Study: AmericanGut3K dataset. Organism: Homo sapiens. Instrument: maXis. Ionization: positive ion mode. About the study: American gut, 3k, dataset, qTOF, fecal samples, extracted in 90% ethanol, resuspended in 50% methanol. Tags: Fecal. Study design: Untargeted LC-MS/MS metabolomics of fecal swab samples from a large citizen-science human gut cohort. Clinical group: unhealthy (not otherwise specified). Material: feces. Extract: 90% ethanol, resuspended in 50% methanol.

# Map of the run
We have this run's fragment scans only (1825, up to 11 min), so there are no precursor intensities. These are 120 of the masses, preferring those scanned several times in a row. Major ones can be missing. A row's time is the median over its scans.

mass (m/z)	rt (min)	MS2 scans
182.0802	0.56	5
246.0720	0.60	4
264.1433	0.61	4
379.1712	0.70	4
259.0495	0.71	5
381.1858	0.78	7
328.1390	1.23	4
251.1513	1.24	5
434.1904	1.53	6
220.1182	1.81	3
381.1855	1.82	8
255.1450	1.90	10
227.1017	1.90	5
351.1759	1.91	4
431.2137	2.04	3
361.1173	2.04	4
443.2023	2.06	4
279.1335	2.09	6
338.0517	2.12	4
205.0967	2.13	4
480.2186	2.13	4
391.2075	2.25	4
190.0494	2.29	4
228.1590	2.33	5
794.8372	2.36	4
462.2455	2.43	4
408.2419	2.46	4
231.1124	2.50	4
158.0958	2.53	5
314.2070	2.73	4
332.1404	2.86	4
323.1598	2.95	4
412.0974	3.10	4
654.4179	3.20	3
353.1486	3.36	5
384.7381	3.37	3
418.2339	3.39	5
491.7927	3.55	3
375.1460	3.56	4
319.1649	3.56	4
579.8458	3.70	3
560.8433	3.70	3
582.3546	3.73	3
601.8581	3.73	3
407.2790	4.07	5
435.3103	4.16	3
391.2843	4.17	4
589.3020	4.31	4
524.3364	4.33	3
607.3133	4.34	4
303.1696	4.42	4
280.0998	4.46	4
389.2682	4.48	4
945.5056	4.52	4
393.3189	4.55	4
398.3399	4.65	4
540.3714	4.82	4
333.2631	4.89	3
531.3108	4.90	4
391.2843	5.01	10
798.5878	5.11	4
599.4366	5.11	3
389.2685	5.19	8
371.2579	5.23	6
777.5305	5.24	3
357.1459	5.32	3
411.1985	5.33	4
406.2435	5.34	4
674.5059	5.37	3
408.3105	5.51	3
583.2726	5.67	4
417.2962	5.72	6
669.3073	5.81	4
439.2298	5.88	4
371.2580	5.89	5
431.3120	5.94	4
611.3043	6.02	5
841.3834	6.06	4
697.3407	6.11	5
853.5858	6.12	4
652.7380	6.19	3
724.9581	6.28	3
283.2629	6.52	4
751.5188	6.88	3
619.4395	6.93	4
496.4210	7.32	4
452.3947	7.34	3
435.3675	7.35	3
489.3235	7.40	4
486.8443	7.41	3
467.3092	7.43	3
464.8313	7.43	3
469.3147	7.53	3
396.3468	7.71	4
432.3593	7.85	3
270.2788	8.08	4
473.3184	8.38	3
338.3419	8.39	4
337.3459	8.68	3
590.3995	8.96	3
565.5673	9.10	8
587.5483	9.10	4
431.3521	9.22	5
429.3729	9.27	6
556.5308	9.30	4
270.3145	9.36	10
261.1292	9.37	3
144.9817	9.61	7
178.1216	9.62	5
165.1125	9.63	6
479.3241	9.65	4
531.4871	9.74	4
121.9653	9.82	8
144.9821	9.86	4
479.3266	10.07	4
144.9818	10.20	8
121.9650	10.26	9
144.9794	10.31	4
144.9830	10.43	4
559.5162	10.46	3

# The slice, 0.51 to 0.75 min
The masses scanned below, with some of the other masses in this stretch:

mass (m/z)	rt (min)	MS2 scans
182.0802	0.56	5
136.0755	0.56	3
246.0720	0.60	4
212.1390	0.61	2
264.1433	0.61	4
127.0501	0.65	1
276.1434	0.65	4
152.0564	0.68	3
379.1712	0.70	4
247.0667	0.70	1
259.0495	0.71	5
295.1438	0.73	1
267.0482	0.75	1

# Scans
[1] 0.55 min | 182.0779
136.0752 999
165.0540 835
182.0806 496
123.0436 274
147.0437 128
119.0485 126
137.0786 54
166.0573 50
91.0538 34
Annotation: Tentative composition C7H13NNaO3+. A better scan would help confirm this.

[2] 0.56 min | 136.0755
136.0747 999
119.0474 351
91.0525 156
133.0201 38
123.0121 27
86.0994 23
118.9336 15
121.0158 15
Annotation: Ion formula C8H10NO+; adduct and structure open. A better scan would help confirm this.

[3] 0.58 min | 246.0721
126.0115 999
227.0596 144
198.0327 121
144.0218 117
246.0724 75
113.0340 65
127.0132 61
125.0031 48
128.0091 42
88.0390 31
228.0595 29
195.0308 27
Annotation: Reads as iron adduct ion (FeC10H22OS+).

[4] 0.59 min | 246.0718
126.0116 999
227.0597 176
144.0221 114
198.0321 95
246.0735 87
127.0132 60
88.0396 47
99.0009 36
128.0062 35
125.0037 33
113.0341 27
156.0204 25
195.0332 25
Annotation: Reads as iron adduct ion (FeC10H22OS+).

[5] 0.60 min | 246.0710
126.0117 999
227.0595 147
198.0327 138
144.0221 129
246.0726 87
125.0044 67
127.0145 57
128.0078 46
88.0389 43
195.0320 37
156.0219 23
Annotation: Reads as iron adduct ion (FeC10H22OS+).

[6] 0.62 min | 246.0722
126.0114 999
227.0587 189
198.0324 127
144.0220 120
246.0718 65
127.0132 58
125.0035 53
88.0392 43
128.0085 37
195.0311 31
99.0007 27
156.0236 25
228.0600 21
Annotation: Reads as iron adduct ion (FeC10H22OS+).

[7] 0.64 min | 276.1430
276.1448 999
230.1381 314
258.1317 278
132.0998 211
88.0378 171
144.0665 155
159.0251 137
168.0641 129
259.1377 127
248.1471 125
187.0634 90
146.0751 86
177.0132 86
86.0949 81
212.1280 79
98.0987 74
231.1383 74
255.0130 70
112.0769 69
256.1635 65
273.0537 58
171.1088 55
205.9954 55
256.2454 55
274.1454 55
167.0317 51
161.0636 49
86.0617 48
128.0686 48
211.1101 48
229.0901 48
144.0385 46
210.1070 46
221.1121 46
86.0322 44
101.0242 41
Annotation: Ion formula C12H22NO6+; adduct and structure open. A better scan would help confirm this.

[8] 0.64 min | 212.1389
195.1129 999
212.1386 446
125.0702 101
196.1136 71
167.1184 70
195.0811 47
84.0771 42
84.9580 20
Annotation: Ion formula C10H18N3O2+; adduct and structure open. A better scan would help confirm this.
Candidates for C10H17N3O2 [M+H]+, with the chance of each:
- NCCCC1NC(=O)C2CCCN2C1=O 25%
- none of these 75%
Annotated peaks:
- 125.0702 C6H9N2O+ (C4H9NO lost)
- 167.1184 C9H15N2O+ (CH3NO lost)
- 195.1129 C10H15N2O2+ (NH3 lost)
- 212.1386 C10H18N3O2+ precursor

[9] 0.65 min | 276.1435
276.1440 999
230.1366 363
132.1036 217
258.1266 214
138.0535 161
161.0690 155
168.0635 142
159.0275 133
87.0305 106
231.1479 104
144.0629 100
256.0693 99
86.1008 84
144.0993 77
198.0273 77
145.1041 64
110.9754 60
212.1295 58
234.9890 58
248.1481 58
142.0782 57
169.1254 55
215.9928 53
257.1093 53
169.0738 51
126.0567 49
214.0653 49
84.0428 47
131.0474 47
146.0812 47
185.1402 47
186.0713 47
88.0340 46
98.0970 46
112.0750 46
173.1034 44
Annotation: Tentative composition C12H22NO6+.

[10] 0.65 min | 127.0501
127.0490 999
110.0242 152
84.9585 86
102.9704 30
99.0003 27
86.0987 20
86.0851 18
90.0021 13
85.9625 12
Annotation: Likely formula C5H6N2O2 ([M+H]+, ion C5H7N2O2+).

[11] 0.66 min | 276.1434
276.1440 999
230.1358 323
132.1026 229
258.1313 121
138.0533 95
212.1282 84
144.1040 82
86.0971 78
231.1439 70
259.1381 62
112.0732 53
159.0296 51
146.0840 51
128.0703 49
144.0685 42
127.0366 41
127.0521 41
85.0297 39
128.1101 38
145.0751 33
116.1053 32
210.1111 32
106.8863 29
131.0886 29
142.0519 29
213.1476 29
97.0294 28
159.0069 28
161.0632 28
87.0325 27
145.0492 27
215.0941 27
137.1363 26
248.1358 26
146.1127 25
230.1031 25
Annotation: Ion formula C12H22NO6+; adduct and structure open. A better scan would help confirm this.

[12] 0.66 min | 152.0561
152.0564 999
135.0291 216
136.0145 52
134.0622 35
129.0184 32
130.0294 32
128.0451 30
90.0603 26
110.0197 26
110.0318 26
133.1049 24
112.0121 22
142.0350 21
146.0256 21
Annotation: Ion formula C5H6N5O+; adduct and structure open.

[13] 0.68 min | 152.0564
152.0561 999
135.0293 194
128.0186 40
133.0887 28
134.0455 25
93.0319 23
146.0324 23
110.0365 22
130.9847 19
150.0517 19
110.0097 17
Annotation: Tentative composition C5H6N5O+. A better scan would help confirm this.
Annotated peaks:
- 93.0319 C4H3N3+•
- 134.0455 C5H4N5+ (H2O lost)
- 135.0293 C5H3N4O+ (NH3 lost)

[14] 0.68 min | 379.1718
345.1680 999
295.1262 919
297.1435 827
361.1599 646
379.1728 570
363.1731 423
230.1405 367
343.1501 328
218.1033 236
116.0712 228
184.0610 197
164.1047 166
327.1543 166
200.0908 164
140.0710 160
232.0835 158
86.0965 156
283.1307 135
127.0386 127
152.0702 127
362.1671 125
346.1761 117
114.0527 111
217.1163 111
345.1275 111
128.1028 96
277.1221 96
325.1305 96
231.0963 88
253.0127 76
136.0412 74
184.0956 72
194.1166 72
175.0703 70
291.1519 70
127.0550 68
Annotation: Neutral losses: H2O to 361.1599, 2 H2O to 343.1501. Fragments with one fitting formula: 140.0710 C7H10NO2+, 127.0550 C10H7+, 116.0712 C5H10NO2+, 86.0965 C5H12N+. Commonly read as 86.0965 (leucine or isoleucine immonium), though other structures fit. No confident formula. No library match.

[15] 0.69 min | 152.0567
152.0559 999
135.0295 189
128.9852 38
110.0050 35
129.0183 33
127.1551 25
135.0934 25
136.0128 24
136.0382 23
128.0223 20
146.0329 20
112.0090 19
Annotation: Tentative composition C5H6N5O+.

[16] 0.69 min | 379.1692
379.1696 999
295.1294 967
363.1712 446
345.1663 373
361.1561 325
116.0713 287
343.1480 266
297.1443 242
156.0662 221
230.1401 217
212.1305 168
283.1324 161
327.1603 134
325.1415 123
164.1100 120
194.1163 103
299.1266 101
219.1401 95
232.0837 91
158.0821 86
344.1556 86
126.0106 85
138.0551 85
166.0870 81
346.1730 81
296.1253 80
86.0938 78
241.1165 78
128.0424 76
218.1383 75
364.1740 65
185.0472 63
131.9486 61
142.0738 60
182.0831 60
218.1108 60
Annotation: Neutral losses: 2 H2O to 343.1480. Fragments with one fitting formula: 166.0870 C9H12NO2+, 116.0713 C5H10NO2+. No confident formula. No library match.

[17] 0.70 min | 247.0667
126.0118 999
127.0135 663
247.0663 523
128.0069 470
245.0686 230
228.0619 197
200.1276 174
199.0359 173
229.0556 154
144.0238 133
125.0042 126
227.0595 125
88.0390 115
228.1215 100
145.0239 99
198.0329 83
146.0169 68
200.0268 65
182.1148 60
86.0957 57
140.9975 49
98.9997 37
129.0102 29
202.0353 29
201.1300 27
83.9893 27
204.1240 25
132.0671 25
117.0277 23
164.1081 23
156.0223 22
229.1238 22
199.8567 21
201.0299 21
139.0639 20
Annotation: Neutral losses: H2O to 229.0556, HF to 227.0595. Fragments with one fitting formula: 88.0390 C3H6NO2+. No confident formula. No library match.

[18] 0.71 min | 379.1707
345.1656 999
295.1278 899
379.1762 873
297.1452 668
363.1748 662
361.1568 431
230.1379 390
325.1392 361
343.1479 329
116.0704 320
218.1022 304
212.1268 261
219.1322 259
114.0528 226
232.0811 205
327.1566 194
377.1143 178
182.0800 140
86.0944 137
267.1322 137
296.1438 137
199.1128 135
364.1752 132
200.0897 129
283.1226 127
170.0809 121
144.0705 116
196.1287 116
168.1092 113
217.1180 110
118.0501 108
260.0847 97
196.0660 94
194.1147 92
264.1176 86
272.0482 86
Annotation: Neutral losses: 2 H2O to 343.1479, 3 H2O to 325.1392, C6H10O5 to 217.1180. Ranked ion formulas (unconfirmed): C15H27N2O9+ 0.74. The first would be C15H26N2O9 as [M+H]+. Under C15H27N2O9+: peaks explained: 343.1479 C15H23N2O7+, 325.1392 C15H21N2O6+, 297.1452 C14H21N2O5+, 295.1278 C14H19N2O5+, 267.1322 C13H19N2O4+, 232.0811 C9H14NO6+, 230.1379 C11H20NO4+, 219.1322 C9H19N2O4+, 218.1022 C9H16NO5+, 217.1180 C9H17N2O4+, 212.1268 C11H18NO3+, 199.1128 C14H15O+, 182.0800 C9H12NO3+, 170.0809 C8H12NO3+, 118.0501 C4H8NO3+, 116.0704 C5H10NO2+. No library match.

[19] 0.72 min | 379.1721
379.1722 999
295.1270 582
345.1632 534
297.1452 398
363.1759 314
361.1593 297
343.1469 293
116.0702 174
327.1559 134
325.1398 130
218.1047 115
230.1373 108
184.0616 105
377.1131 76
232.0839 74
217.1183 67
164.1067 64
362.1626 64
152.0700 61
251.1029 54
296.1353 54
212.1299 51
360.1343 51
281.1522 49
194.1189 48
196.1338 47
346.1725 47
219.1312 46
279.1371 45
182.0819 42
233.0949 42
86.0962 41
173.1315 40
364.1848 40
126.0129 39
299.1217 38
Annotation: Neutral losses: 3 H2O to 325.1398, C6H10O5 to 217.1183. Fragments with one fitting formula: 116.0702 C5H10NO2+, 86.0962 C5H12N+. Ranked ion formulas (unconfirmed): C15H27N2O9+ 0.25. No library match.

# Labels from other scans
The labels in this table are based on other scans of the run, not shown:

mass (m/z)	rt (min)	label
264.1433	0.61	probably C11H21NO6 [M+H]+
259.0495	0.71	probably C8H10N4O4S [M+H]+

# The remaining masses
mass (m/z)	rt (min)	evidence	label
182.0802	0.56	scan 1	tentatively C7H13NNaO3+
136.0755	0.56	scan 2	probably C8H10NO+
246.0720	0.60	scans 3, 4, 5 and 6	probably an iron adduct ion
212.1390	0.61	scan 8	probably C10H18N3O2+
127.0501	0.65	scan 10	probably C5H6N2O2 [M+H]+
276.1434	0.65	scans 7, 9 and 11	probably C12H22NO6+
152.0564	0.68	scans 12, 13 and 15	probably C5H6N5O+
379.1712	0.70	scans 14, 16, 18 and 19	not assigned
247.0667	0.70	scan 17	not assigned
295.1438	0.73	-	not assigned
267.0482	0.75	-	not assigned